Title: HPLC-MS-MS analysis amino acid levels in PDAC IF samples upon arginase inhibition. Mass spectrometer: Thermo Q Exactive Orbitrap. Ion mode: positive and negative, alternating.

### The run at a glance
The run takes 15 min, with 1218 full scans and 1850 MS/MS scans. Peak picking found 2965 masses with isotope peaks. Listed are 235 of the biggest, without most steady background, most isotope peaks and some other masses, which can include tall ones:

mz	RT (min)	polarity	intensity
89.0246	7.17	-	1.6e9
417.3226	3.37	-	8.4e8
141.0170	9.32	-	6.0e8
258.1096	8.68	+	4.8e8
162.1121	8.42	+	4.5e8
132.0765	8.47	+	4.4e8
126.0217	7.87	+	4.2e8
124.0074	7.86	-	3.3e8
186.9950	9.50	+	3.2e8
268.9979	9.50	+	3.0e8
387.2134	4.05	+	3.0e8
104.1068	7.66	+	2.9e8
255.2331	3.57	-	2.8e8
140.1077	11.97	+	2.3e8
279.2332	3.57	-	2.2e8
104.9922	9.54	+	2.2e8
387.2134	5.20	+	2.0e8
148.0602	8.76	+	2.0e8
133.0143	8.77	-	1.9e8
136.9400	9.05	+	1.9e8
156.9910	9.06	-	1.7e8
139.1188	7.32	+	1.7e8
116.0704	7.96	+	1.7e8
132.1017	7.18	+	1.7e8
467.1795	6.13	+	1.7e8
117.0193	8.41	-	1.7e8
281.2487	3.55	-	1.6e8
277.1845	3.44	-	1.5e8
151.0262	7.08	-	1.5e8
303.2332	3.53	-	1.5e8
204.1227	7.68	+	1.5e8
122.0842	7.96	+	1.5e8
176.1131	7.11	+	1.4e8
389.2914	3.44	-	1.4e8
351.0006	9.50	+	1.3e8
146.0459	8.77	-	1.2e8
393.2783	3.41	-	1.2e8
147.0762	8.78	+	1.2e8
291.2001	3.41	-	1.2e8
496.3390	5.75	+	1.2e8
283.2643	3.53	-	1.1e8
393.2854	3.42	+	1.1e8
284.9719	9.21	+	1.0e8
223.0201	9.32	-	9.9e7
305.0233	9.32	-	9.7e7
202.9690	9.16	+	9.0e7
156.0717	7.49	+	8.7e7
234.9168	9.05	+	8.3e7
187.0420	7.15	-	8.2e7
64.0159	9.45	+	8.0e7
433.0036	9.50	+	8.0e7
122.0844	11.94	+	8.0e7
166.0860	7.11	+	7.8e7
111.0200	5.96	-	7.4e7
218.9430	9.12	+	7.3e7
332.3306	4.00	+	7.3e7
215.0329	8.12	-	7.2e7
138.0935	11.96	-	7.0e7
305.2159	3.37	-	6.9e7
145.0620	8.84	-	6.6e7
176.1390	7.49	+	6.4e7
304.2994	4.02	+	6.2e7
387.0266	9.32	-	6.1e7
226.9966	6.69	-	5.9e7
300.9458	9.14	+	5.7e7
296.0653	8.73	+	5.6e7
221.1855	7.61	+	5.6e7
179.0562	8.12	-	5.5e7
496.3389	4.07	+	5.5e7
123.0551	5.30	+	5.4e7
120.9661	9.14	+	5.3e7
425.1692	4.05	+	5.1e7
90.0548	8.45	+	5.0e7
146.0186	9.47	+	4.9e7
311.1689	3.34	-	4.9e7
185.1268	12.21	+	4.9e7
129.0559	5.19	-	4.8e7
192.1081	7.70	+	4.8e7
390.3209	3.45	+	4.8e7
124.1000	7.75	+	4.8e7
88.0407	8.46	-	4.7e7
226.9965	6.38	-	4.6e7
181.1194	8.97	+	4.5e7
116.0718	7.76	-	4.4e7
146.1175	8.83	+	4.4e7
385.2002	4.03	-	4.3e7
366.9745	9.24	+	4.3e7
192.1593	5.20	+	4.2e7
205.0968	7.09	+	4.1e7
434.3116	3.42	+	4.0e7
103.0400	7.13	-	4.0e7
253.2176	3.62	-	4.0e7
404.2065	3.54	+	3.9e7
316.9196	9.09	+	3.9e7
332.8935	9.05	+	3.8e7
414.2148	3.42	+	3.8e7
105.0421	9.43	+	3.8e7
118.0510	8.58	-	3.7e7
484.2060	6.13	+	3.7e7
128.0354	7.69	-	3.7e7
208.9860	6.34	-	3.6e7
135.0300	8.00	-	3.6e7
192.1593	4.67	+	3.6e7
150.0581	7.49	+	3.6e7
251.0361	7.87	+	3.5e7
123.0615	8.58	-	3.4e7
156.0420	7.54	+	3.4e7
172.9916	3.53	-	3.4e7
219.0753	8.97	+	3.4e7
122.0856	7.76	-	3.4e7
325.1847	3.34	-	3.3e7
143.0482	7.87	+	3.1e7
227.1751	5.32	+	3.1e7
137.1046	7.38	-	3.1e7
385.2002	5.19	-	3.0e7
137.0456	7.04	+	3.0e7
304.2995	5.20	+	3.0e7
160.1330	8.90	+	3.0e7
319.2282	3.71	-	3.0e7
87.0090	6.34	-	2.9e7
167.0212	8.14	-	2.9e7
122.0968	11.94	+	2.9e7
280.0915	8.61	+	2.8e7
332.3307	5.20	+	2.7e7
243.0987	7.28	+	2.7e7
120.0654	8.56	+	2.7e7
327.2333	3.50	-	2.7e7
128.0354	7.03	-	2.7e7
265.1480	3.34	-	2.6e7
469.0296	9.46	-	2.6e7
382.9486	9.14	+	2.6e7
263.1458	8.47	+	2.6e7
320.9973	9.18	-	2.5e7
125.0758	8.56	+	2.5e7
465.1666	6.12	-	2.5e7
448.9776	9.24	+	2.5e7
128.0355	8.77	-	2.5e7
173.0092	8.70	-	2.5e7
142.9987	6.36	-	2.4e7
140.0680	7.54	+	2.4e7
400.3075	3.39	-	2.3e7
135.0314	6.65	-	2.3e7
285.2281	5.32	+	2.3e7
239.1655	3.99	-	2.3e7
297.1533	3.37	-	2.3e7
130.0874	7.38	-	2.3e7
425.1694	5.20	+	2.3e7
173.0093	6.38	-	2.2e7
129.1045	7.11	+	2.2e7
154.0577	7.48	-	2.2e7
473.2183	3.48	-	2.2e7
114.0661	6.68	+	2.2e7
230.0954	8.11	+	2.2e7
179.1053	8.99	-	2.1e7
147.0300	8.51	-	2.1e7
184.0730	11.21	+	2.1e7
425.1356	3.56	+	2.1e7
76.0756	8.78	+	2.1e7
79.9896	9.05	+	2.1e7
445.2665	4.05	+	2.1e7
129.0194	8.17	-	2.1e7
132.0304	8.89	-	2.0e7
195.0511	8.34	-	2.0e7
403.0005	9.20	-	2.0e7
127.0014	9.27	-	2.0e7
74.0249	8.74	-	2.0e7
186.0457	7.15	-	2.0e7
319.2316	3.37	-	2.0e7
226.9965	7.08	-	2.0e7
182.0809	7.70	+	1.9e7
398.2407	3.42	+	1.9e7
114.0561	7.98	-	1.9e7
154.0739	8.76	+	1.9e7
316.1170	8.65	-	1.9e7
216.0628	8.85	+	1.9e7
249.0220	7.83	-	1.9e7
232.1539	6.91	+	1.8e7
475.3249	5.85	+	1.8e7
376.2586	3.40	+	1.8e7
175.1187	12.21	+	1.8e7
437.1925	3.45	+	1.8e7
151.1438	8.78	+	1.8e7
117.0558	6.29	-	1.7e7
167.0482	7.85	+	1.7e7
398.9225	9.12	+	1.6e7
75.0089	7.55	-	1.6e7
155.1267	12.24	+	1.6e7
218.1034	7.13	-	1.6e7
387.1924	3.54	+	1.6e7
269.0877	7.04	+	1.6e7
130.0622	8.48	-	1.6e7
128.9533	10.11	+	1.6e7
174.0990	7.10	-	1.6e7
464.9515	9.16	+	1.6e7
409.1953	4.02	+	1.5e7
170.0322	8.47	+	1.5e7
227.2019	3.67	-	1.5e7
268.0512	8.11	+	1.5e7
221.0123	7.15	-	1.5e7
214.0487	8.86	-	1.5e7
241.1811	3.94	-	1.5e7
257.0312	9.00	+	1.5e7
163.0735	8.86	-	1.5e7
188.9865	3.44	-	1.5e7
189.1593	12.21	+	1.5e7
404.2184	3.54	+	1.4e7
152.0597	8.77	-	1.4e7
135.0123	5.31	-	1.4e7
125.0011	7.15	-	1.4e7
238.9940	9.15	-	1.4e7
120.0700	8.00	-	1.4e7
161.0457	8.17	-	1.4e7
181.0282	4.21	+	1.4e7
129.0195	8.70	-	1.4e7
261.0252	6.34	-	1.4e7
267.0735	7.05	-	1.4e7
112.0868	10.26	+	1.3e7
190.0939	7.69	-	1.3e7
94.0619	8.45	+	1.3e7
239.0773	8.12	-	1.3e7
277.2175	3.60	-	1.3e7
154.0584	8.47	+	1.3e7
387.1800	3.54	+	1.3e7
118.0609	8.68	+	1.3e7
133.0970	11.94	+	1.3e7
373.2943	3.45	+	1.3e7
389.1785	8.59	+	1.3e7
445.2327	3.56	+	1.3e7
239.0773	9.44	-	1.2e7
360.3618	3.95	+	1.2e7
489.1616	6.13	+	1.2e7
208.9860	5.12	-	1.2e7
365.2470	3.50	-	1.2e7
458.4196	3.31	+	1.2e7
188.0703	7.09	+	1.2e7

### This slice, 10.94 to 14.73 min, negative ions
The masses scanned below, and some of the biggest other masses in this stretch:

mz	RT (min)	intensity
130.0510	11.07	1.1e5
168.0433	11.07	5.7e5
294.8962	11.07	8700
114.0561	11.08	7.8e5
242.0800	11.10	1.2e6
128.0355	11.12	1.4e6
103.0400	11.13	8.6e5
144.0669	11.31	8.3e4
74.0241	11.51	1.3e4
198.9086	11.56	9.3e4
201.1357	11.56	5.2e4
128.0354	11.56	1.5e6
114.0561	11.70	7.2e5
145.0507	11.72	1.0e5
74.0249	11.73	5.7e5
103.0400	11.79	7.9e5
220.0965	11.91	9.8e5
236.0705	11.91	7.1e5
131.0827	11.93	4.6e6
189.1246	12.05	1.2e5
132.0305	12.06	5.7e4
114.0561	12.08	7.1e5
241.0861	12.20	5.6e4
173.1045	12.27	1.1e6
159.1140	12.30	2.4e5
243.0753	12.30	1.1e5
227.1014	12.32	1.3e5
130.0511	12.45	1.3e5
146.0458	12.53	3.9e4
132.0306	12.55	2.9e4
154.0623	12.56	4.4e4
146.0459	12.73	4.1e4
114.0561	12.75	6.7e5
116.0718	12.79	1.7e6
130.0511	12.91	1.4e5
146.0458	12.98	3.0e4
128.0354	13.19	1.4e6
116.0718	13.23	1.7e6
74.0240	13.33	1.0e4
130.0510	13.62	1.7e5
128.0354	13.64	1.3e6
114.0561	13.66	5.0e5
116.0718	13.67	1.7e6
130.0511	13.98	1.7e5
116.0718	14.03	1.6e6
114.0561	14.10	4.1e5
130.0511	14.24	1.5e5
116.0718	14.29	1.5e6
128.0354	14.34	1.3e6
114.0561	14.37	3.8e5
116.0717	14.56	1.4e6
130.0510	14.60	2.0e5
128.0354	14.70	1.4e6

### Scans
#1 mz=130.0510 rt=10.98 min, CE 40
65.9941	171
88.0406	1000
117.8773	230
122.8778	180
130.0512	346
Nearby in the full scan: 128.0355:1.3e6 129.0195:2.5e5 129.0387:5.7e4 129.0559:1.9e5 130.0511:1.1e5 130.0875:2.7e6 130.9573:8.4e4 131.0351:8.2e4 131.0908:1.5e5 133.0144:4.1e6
Best ion formula, uncertain: C5H8NO3-. The spectrum may be mixed.
Annotated peaks:
- 130.0512: C5H8NO3- precursor
- 88.0406: C3H6NO2- (loss of C2H2O)

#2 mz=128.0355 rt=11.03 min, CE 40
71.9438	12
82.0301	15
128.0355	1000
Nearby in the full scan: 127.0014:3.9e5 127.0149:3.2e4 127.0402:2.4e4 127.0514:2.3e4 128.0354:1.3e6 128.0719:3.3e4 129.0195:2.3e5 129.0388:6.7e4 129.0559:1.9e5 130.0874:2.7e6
Ion formula C5H6NO3-; adduct and structure open. A better scan would help confirm this.
Annotated peaks:
- 128.0355: C5H6NO3- precursor
- 82.0301: C4H4NO- (loss of CH2O2)

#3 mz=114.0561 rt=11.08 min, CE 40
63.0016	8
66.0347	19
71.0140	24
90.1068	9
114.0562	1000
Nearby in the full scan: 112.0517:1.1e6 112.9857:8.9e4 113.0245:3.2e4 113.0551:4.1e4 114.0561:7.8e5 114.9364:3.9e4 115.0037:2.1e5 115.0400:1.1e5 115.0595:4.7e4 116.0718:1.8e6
C5H8NO2-; most likely C5H9NO2 as [M-H]-. No structure assigned.
Annotated peaks:
- 114.0562: C5H8NO2- precursor
- 71.0140: C3H3O2- (loss of C2H5N)
- 66.0347: C4H4N- (loss of CH4O2)

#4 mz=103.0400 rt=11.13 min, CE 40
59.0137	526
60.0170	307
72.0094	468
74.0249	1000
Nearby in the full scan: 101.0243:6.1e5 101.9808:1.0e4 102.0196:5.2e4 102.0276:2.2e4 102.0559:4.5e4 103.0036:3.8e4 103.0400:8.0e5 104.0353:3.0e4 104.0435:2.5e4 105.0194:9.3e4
C4H7O3-; most likely C4H8O3 as [M-H]-. No structure assigned. Some main peaks are unassigned, so the spectrum may be mixed.

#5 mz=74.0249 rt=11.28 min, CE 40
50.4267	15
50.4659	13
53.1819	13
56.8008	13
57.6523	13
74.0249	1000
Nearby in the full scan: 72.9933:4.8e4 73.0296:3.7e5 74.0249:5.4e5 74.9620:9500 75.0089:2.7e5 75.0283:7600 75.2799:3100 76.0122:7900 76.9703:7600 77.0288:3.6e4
Best ion formula, uncertain: C2H4NO2-. May be an in-source fragment.

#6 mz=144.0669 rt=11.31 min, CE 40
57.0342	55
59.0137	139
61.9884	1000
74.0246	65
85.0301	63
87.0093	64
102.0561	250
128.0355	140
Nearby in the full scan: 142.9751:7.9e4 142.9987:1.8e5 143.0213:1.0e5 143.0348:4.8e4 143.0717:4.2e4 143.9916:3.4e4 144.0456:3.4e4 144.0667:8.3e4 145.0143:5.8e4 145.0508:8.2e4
Best ion formula, uncertain: C6H10NO3-. The spectrum may be mixed.
Annotated peaks:
- 128.0355: C5H6NO3- (loss of CH4)
- 102.0561: C4H8NO2- (loss of C2H2O)
- 87.0093: C3H3O3- (loss of C3H7N)
- 85.0301: C4H5O2- (loss of C2H5NO)
- 74.0246: C2H4NO2- (loss of C4H6O)
- 59.0137: C2H3O2- (loss of C4H7NO)
- 57.0342: C3H5O- (loss of C3H5NO2)

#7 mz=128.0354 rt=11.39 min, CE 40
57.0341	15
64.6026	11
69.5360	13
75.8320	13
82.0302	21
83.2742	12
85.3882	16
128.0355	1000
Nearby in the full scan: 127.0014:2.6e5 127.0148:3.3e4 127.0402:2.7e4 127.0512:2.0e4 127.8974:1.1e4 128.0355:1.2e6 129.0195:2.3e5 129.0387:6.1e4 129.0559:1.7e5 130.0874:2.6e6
Ion formula C5H6NO3-; adduct and structure open.

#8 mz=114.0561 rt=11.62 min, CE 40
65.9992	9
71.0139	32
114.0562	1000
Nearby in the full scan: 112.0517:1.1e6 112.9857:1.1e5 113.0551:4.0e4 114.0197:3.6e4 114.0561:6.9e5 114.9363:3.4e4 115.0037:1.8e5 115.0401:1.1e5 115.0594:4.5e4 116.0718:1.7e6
C5H8NO2-; most likely C5H9NO2 as [M-H]-. No structure assigned.
Annotated peaks:
- 114.0562: C5H8NO2- precursor
- 71.0139: C3H3O2- (loss of C2H5N)
- 65.9992: C3NO-

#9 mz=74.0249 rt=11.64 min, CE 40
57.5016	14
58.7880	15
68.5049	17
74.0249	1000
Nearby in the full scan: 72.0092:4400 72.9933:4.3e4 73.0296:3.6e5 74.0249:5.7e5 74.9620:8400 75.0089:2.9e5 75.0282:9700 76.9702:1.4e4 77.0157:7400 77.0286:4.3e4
Ion formula C2H4NO2-; adduct and structure open. May be an in-source fragment.

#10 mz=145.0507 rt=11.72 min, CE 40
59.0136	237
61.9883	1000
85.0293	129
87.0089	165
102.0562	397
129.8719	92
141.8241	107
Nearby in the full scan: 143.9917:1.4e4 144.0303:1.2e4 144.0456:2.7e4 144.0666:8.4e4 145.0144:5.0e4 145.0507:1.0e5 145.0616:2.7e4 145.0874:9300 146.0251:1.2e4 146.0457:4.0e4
Fragments with one fitting formula: 87.0089 C3H3O3-, 85.0293 C4H5O2-, 59.0136 C2H3O2-. The spectrum may be mixed.

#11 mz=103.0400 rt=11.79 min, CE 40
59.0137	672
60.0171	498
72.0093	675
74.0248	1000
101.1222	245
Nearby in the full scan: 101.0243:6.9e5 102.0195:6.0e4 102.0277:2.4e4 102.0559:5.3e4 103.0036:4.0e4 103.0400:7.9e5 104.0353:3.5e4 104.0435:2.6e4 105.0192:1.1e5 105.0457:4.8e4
C4H7O3-; most likely C4H8O3 as [M-H]-. No structure assigned. Some main peaks are unassigned, so the spectrum may be mixed.

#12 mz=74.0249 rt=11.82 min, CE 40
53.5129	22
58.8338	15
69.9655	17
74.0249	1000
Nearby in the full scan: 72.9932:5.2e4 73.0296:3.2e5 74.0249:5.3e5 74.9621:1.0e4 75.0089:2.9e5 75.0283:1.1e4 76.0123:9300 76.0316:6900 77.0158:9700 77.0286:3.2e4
Ion formula C2H4NO2-; adduct and structure open. May be an in-source fragment.

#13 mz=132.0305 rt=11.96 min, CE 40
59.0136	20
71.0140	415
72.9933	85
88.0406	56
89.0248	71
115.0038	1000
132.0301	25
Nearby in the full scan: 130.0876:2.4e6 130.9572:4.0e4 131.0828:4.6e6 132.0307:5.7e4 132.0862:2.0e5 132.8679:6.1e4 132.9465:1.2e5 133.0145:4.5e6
Losses from the precursor: NH3 to 115.0038. Fragments with one fitting formula: 115.0038 C4H3O4-, 89.0248 C3H5O3-, 88.0406 C3H6NO2-, 72.9933 C2HO3-, 71.0140 C3H3O2-. The spectrum may be mixed.

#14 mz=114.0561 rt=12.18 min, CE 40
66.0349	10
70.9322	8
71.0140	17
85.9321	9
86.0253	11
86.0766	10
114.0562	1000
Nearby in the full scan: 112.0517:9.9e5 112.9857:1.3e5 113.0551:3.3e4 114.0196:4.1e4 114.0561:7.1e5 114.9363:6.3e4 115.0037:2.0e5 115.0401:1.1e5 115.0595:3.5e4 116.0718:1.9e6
C5H8NO2-; most likely C5H9NO2 as [M-H]-. No structure assigned. A better scan would help confirm this.
Annotated peaks:
- 114.0562: C5H8NO2- precursor
- 86.0253: C3H4NO2- (loss of C2H4)
- 71.0140: C3H3O2- (loss of C2H5N)
- 66.0349: C4H4N- (loss of CH4O2)

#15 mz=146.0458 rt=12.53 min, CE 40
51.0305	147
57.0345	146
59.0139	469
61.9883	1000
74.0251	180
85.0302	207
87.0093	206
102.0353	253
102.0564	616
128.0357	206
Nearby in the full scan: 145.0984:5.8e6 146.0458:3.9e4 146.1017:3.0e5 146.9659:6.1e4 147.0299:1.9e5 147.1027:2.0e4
Ion formula C5H8NO4-; adduct and structure open. Likely class: Carboxylic acids and derivatives.
Annotated peaks:
- 128.0357: C5H6NO3- (loss of H2O)
- 102.0564: C4H8NO2- (loss of CO2)
- 87.0093: C3H3O3- (loss of C2H5NO)
- 85.0302: C4H5O2- (loss of CH3NO2)
- 74.0251: C2H4NO2- (loss of C3H4O2)
- 59.0139: C2H3O2- (loss of C3H5NO2)
- 57.0345: C3H5O- (loss of C2H3NO3)

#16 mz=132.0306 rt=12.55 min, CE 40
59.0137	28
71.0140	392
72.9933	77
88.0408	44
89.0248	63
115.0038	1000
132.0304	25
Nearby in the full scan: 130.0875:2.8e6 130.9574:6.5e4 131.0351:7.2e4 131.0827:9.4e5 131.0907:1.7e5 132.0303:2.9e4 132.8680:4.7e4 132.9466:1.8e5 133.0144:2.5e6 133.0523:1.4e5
Ion formula C4H6NO4-; adduct and structure open.
Annotated peaks:
- 132.0304: C4H6NO4- precursor
- 115.0038: C4H3O4- (loss of NH3)
- 89.0248: C3H5O3- (loss of HNCO)
- 88.0408: C3H6NO2- (loss of CO2)
- 72.9933: C2HO3- (loss of C2H5NO)
- 71.0140: C3H3O2- (loss of CH3NO2)

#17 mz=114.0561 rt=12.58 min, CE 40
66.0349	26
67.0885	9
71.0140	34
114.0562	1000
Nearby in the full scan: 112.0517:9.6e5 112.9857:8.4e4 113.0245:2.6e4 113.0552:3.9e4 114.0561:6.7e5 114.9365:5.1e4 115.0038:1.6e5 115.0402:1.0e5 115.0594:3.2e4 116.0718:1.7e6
Ion formula C5H8NO2-; adduct and structure open.
Annotated peaks:
- 114.0562: C5H8NO2- precursor
- 71.0140: C3H3O2- (loss of C2H5N)
- 66.0349: C4H4N- (loss of CH4O2)

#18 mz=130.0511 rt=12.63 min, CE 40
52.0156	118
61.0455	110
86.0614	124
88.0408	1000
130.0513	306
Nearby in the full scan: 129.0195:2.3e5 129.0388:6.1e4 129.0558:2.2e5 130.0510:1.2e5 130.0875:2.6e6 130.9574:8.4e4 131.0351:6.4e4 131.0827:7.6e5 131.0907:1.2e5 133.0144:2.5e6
Ion formula C5H8NO3-; adduct and structure open.
Annotated peaks:
- 130.0513: C5H8NO3- precursor
- 88.0408: C3H6NO2- (loss of C2H2O)
- 86.0614: C4H8NO- (loss of CO2)

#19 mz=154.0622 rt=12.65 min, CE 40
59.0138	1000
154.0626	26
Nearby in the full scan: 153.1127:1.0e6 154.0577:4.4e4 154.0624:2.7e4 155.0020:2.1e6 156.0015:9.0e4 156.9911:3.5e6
Ion formula C6H8N3O2-; adduct and structure open.
Annotated peaks:
- 154.0626: C6H8N3O2- precursor
- 59.0138: C2H3O2- (loss of C4H5N3)

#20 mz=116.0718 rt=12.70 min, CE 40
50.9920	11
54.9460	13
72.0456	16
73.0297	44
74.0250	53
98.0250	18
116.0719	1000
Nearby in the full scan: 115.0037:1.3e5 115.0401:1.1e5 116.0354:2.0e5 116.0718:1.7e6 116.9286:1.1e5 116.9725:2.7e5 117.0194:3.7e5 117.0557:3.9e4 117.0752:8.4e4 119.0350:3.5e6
Ion formula C5H10NO2-; adduct and structure open.
Annotated peaks:
- 116.0719: C5H10NO2- precursor
- 74.0250: C2H4NO2- (loss of C3H6)
- 73.0297: C3H5O2- (loss of C2H5N)
- 72.0456: C3H6NO- (loss of C2H4O)

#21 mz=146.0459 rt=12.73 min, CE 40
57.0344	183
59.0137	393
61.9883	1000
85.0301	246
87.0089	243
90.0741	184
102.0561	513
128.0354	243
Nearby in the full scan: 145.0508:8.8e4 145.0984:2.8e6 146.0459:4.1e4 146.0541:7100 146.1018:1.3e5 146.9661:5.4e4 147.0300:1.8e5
Ion formula C5H8NO4-; adduct and structure open.
Annotated peaks:
- 128.0354: C5H6NO3- (loss of H2O)
- 102.0561: C4H8NO2- (loss of CO2)
- 87.0089: C3H3O3- (loss of C2H5NO)
- 85.0301: C4H5O2- (loss of CH3NO2)
- 59.0137: C2H3O2- (loss of C3H5NO2)
- 57.0344: C3H5O- (loss of C2H3NO3)

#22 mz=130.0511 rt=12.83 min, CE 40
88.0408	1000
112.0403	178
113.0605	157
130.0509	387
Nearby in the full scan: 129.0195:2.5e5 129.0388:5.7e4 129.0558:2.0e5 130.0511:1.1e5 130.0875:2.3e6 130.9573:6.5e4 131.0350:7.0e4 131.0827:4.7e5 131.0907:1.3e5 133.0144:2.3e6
Ion formula C5H8NO3-; adduct and structure open.
Annotated peaks:
- 130.0509: C5H8NO3- precursor
- 112.0403: C5H6NO2- (loss of H2O)
- 88.0408: C3H6NO2- (loss of C2H2O)

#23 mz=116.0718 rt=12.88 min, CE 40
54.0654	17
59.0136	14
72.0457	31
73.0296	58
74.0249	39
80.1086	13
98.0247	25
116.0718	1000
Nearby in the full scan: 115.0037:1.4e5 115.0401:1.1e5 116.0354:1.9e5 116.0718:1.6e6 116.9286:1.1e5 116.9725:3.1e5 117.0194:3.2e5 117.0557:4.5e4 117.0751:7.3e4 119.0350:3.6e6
Ion formula C5H10NO2-; adduct and structure open.
Annotated peaks:
- 116.0718: C5H10NO2- precursor
- 74.0249: C2H4NO2- (loss of C3H6)
- 73.0296: C3H5O2- (loss of C2H5N)
- 72.0457: C3H6NO- (loss of C2H4O)
- 59.0136: C2H3O2- (loss of C3H7N)

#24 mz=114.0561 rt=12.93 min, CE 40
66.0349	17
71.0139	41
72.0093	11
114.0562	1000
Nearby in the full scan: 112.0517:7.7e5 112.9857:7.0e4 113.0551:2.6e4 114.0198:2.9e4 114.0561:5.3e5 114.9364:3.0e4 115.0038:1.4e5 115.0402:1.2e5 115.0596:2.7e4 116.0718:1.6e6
C5H8NO2-; most likely C5H9NO2 as [M-H]-. No structure assigned.
Annotated peaks:
- 114.0562: C5H8NO2- precursor
- 72.0093: C2H2NO2- (loss of C3H6)
- 71.0139: C3H3O2- (loss of C2H5N)
- 66.0349: C4H4N- (loss of CH4O2)
Chance of each structure for C5H9NO2 [M-H]-:
- 6% 4-methylazetidine-2-carboxylic acid, CC1CC(C(=O)O)N1
- 6% Allylglycine, C=CCC(N)C(=O)O
- 5% Proline, O=C(O)C1CCCN1
- 83% something else

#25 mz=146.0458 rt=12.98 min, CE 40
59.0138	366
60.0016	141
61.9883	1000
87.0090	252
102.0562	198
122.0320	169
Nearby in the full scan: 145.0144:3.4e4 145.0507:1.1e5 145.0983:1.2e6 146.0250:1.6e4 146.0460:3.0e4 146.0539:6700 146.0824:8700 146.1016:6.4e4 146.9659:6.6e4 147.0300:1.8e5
Ion formula C5H8NO4-; adduct and structure open.
Annotated peaks:
- 102.0562: C4H8NO2- (loss of CO2)
- 87.0090: C3H3O3- (loss of C2H5NO)
- 59.0138: C2H3O2- (loss of C3H5NO2)

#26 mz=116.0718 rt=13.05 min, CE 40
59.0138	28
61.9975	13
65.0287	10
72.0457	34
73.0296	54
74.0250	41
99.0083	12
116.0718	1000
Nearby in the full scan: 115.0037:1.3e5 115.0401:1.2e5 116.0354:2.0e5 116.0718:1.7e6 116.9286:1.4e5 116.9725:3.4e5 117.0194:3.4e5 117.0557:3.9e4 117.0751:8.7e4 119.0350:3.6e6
Ion formula C5H10NO2-; adduct and structure open.
Annotated peaks:
- 116.0718: C5H10NO2- precursor
- 74.0250: C2H4NO2- (loss of C3H6)
- 73.0296: C3H5O2- (loss of C2H5N)
- 72.0457: C3H6NO- (loss of C2H4O)
- 59.0138: C2H3O2- (loss of C3H7N)

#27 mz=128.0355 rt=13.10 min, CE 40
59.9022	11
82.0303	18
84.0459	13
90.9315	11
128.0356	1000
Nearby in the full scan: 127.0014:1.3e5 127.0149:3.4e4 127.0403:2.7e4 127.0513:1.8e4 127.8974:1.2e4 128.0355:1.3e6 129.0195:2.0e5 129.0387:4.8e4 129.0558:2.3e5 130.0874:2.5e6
Ion formula C5H6NO3-; adduct and structure open.
Annotated peaks:
- 128.0356: C5H6NO3- precursor
- 84.0459: C4H6NO- (loss of CO2)
- 82.0303: C4H4NO- (loss of CH2O2)

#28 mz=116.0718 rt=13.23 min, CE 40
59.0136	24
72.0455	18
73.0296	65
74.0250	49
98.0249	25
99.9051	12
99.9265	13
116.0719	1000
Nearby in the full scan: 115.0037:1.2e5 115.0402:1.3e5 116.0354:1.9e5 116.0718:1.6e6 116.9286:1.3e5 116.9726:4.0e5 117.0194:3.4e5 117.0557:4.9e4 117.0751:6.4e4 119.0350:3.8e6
Ion formula C5H10NO2-; adduct and structure open.
Annotated peaks:
- 116.0719: C5H10NO2- precursor
- 74.0250: C2H4NO2- (loss of C3H6)
- 73.0296: C3H5O2- (loss of C2H5N)
- 72.0455: C3H6NO- (loss of C2H4O)
- 59.0136: C2H3O2- (loss of C3H7N)

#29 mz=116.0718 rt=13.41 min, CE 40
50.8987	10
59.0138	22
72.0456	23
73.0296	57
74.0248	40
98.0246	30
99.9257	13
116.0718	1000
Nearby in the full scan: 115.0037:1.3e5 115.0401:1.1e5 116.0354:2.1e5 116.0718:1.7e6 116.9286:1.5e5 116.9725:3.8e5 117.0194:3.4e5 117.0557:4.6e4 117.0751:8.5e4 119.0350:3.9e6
Ion formula C5H10NO2-; adduct and structure open.
Annotated peaks:
- 116.0718: C5H10NO2- precursor
- 74.0248: C2H4NO2- (loss of C3H6)
- 73.0296: C3H5O2- (loss of C2H5N)
- 72.0456: C3H6NO- (loss of C2H4O)
- 59.0138: C2H3O2- (loss of C3H7N)

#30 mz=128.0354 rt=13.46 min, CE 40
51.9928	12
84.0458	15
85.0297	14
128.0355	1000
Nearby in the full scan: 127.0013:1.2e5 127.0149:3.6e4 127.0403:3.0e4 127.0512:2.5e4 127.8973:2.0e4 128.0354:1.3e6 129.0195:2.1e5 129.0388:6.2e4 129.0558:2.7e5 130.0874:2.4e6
Ion formula C5H6NO3-; adduct and structure open.
Annotated peaks:
- 128.0355: C5H6NO3- precursor
- 85.0297: C4H5O2- (loss of HNCO)
- 84.0458: C4H6NO- (loss of CO2)

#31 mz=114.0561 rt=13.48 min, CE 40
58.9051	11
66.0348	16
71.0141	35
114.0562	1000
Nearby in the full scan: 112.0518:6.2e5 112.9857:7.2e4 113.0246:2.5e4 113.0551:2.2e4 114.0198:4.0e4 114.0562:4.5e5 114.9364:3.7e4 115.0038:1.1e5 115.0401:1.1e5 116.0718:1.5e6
C5H8NO2-; most likely C5H9NO2 as [M-H]-. No structure assigned.
Annotated peaks:
- 114.0562: C5H8NO2- precursor
- 71.0141: C3H3O2- (loss of C2H5N)
- 66.0348: C4H4N- (loss of CH4O2)

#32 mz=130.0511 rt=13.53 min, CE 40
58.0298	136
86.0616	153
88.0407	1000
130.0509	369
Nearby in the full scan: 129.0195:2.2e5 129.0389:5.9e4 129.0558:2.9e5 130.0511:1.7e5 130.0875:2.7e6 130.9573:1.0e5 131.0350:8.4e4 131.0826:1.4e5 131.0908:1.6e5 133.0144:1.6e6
Ion formula C5H8NO3-; adduct and structure open.
Annotated peaks:
- 130.0509: C5H8NO3- precursor
- 88.0407: C3H6NO2- (loss of C2H2O)
- 86.0616: C4H8NO- (loss of CO2)
- 58.0298: C2H4NO- (loss of C3H4O2)

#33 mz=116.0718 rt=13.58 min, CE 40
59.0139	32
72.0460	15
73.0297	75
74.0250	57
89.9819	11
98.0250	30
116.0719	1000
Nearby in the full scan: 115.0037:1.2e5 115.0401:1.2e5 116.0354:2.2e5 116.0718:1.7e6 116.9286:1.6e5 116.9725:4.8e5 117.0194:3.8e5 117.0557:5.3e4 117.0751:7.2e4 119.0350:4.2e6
Ion formula C5H10NO2-; adduct and structure open. Likely class: Carboxylic acids and derivatives.
Annotated peaks:
- 116.0719: C5H10NO2- precursor
- 74.0250: C2H4NO2- (loss of C3H6)
- 73.0297: C3H5O2- (loss of C2H5N)
- 72.0460: C3H6NO- (loss of C2H4O)
- 59.0139: C2H3O2- (loss of C3H7N)

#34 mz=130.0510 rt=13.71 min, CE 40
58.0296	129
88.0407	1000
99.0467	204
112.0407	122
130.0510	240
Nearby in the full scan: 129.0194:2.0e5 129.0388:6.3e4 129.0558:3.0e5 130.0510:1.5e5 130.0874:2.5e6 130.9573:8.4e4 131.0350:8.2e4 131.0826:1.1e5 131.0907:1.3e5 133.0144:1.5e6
Ion formula C5H8NO3-; adduct and structure open. Likely class: Carboxylic acids and derivatives.
Annotated peaks:
- 130.0510: C5H8NO3- precursor
- 112.0407: C5H6NO2- (loss of H2O)
- 88.0407: C3H6NO2- (loss of C2H2O)
- 58.0296: C2H4NO- (loss of C3H4O2)

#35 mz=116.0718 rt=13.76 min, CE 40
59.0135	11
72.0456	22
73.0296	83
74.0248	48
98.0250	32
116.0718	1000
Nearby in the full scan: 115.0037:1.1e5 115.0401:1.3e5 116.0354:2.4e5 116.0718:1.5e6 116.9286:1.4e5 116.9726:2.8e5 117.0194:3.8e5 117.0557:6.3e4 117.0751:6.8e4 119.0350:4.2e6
Ion formula C5H10NO2-; adduct and structure open.
Annotated peaks:
- 116.0718: C5H10NO2- precursor
- 74.0248: C2H4NO2- (loss of C3H6)
- 73.0296: C3H5O2- (loss of C2H5N)
- 72.0456: C3H6NO- (loss of C2H4O)
- 59.0135: C2H3O2- (loss of C3H7N)

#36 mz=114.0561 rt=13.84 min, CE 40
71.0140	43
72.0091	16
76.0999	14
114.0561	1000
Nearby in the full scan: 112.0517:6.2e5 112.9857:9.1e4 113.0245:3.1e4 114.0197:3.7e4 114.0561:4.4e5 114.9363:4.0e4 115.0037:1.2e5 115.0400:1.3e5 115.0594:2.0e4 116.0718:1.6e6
Ion formula C5H8NO2-; adduct and structure open.
Annotated peaks:
- 114.0561: C5H8NO2- precursor
- 72.0091: C2H2NO2- (loss of C3H6)
- 71.0140: C3H3O2- (loss of C2H5N)

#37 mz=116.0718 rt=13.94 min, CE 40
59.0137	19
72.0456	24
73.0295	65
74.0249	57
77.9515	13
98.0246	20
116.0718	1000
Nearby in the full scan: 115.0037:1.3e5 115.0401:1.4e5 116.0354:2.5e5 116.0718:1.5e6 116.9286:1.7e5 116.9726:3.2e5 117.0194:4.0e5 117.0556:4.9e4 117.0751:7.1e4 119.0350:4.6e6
Ion formula C5H10NO2-; adduct and structure open. Likely class: Carboxylic acids and derivatives.
Annotated peaks:
- 116.0718: C5H10NO2- precursor
- 74.0249: C2H4NO2- (loss of C3H6)
- 73.0295: C3H5O2- (loss of C2H5N)
- 72.0456: C3H6NO- (loss of C2H4O)
- 59.0137: C2H3O2- (loss of C3H7N)

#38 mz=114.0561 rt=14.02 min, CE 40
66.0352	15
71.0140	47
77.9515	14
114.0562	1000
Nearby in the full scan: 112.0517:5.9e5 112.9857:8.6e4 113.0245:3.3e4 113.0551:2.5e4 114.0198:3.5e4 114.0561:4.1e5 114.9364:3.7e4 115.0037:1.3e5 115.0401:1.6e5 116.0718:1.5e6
Ion formula C5H8NO2-; adduct and structure open.
Annotated peaks:
- 114.0562: C5H8NO2- precursor
- 71.0140: C3H3O2- (loss of C2H5N)
- 66.0352: C4H4N- (loss of CH4O2)

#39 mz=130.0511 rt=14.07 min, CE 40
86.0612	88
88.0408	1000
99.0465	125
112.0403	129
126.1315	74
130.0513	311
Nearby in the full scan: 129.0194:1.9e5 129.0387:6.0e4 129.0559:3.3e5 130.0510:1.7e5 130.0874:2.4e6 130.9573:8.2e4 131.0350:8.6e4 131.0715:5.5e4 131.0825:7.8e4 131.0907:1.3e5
Ion formula C5H8NO3-; adduct and structure open.
Annotated peaks:
- 130.0513: C5H8NO3- precursor
- 112.0403: C5H6NO2- (loss of H2O)
- 88.0408: C3H6NO2- (loss of C2H2O)
- 86.0612: C4H8NO- (loss of CO2)

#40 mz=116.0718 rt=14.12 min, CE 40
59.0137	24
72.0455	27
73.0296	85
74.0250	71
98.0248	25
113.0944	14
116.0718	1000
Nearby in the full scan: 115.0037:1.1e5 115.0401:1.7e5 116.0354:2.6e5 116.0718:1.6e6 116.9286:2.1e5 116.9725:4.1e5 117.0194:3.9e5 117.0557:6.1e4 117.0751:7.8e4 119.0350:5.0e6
Ion formula C5H10NO2-; adduct and structure open.
Annotated peaks:
- 116.0718: C5H10NO2- precursor
- 74.0250: C2H4NO2- (loss of C3H6)
- 73.0296: C3H5O2- (loss of C2H5N)
- 72.0455: C3H6NO- (loss of C2H4O)
- 59.0137: C2H3O2- (loss of C3H7N)

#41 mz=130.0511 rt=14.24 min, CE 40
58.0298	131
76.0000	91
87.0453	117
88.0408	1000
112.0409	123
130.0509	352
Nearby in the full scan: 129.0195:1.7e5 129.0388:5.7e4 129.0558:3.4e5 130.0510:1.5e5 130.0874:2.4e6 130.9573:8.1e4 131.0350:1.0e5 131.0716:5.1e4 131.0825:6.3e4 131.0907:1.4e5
Ion formula C5H8NO3-; adduct and structure open. Likely class: Carboxylic acids and derivatives.
Annotated peaks:
- 130.0509: C5H8NO3- precursor
- 112.0409: C5H6NO2- (loss of H2O)
- 88.0408: C3H6NO2- (loss of C2H2O)
- 87.0453: C4H7O2- (loss of HNCO)
- 58.0298: C2H4NO- (loss of C3H4O2)

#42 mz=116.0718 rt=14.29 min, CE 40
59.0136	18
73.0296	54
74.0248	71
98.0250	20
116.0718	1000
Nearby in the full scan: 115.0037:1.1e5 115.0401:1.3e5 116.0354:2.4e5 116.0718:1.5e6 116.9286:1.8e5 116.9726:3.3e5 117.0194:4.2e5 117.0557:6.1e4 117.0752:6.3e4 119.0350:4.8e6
Ion formula C5H10NO2-; adduct and structure open.
Annotated peaks:
- 116.0718: C5H10NO2- precursor
- 74.0248: C2H4NO2- (loss of C3H6)
- 73.0296: C3H5O2- (loss of C2H5N)
- 59.0136: C2H3O2- (loss of C3H7N)

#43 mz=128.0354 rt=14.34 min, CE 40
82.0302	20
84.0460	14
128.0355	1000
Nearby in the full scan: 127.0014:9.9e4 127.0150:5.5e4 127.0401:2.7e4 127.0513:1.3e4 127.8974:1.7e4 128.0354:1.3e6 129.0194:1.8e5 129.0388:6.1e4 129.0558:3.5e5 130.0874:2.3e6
Ion formula C5H6NO3-; adduct and structure open.
Annotated peaks:
- 128.0355: C5H6NO3- precursor
- 84.0460: C4H6NO- (loss of CO2)
- 82.0302: C4H4NO- (loss of CH2O2)

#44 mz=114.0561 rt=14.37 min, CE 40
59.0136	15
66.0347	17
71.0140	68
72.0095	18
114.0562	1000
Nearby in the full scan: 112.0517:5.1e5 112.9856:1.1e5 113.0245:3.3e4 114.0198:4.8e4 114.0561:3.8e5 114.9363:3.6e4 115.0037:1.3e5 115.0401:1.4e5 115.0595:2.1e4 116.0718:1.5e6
C5H8NO2-; most likely C5H9NO2 as [M-H]-. No structure assigned.
Annotated peaks:
- 114.0562: C5H8NO2- precursor
- 72.0095: C2H2NO2- (loss of C3H6)
- 71.0140: C3H3O2- (loss of C2H5N)
- 66.0347: C4H4N- (loss of CH4O2)
- 59.0136: C2H3O2- (loss of C3H5N)
Chance of each structure for C5H9NO2 [M-H]-:
- 6% 4-methylazetidine-2-carboxylic acid, CC1CC(C(=O)O)N1
- 6% Allylglycine, C=CCC(N)C(=O)O
- 5% Proline, O=C(O)C1CCCN1
- 83% something else

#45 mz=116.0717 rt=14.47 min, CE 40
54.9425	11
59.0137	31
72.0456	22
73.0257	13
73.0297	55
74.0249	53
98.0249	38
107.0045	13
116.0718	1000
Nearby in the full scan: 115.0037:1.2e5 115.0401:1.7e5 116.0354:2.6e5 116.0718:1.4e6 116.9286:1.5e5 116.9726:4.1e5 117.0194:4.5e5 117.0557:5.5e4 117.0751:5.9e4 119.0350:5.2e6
Ion formula C5H10NO2-; adduct and structure open. Likely class: Carboxylic acids and derivatives.
Annotated peaks:
- 116.0718: C5H10NO2- precursor
- 74.0249: C2H4NO2- (loss of C3H6)
- 73.0297: C3H5O2- (loss of C2H5N)
- 72.0456: C3H6NO- (loss of C2H4O)
- 59.0137: C2H3O2- (loss of C3H7N)

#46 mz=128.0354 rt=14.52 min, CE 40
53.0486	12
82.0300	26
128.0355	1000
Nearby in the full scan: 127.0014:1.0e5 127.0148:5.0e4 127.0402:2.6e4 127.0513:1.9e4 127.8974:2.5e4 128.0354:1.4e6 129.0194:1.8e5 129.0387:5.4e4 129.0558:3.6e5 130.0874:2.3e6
Ion formula C5H6NO3-; adduct and structure open.
Annotated peaks:
- 128.0355: C5H6NO3- precursor
- 82.0300: C4H4NO- (loss of CH2O2)

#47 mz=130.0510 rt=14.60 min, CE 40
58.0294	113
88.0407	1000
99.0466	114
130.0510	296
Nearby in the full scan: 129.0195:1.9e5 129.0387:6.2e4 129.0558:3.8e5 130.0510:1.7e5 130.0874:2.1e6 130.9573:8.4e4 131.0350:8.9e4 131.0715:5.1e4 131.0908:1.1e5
Ion formula C5H8NO3-; adduct and structure open.
Annotated peaks:
- 130.0510: C5H8NO3- precursor
- 88.0407: C3H6NO2- (loss of C2H2O)
- 58.0294: C2H4NO- (loss of C3H4O2)

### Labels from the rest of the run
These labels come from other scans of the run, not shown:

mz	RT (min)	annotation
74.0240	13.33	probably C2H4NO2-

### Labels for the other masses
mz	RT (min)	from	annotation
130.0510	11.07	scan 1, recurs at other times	tentatively C5H8NO3- (the spectrum may be mixed) (perhaps background, or a peak's tail)
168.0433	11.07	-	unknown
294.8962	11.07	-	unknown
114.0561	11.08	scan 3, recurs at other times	probably C5H9NO2 [M-H]- (perhaps background, or a peak's tail)
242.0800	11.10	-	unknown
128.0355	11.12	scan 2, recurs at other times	probably C5H6NO3- (perhaps background, or a peak's tail)
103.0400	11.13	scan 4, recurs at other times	probably C4H8O3 [M-H]- (the spectrum may be mixed) (perhaps background, or a peak's tail)
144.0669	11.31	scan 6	tentatively C6H10NO3- (the spectrum may be mixed)
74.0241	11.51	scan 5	tentatively C2H4NO2-
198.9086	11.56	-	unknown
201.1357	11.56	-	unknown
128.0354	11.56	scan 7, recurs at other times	probably C5H6NO3- (perhaps background, or a peak's tail)
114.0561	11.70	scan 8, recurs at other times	probably C5H9NO2 [M-H]- (perhaps background, or a peak's tail)
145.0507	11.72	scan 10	unknown
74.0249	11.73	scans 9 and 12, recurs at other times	probably C2H4NO2- (perhaps background, or a peak's tail)
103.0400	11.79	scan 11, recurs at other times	probably C4H8O3 [M-H]- (the spectrum may be mixed) (perhaps background, or a peak's tail)
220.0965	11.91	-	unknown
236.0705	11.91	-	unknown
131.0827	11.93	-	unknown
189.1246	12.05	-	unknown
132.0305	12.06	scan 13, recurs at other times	unknown (perhaps background, or a peak's tail)
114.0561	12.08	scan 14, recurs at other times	probably C5H9NO2 [M-H]- (perhaps background, or a peak's tail)
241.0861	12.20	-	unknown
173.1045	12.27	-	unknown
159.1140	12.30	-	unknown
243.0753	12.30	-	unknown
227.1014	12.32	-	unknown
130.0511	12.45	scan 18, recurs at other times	C5H8NO3- (perhaps background, or a peak's tail)
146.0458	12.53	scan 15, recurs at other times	C5H8NO4- (perhaps background, or a peak's tail)
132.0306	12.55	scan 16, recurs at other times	C4H6NO4- (perhaps background, or a peak's tail)
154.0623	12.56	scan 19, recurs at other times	C6H8N3O2- (perhaps background, or a peak's tail)
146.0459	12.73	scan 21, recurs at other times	C5H8NO4- (perhaps background, or a peak's tail)
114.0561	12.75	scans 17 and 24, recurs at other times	probably C5H9NO2 [M-H]- (perhaps background, or a peak's tail)
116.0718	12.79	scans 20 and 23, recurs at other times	C5H10NO2- (perhaps background, or a peak's tail)
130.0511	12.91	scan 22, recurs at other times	C5H8NO3- (perhaps background, or a peak's tail)
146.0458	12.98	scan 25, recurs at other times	C5H8NO4- (perhaps background, or a peak's tail)
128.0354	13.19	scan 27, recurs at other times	C5H6NO3- (perhaps background, or a peak's tail)
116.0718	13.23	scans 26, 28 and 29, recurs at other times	C5H10NO2- (perhaps background, or a peak's tail)
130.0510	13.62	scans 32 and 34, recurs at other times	C5H8NO3- (perhaps background, or a peak's tail)
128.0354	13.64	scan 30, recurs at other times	C5H6NO3- (perhaps background, or a peak's tail)
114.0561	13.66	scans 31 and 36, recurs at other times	probably C5H9NO2 [M-H]- (perhaps background, or a peak's tail)
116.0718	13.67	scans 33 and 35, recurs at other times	C5H10NO2- (perhaps background, or a peak's tail)
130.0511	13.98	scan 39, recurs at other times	C5H8NO3- (perhaps background, or a peak's tail)
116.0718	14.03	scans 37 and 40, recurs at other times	C5H10NO2- (perhaps background, or a peak's tail)
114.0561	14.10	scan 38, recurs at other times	C5H8NO2- (perhaps background, or a peak's tail)
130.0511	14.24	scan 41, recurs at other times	C5H8NO3- (perhaps background, or a peak's tail)
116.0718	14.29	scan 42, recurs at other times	C5H10NO2- (perhaps background, or a peak's tail)
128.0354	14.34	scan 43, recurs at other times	C5H6NO3- (perhaps background, or a peak's tail)
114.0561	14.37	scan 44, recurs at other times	probably C5H9NO2 [M-H]- (perhaps background, or a peak's tail)
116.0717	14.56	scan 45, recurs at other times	C5H10NO2- (perhaps background, or a peak's tail)
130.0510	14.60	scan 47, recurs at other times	C5H8NO3- (perhaps background, or a peak's tail)
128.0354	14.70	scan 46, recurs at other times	C5H6NO3- (perhaps background, or a peak's tail)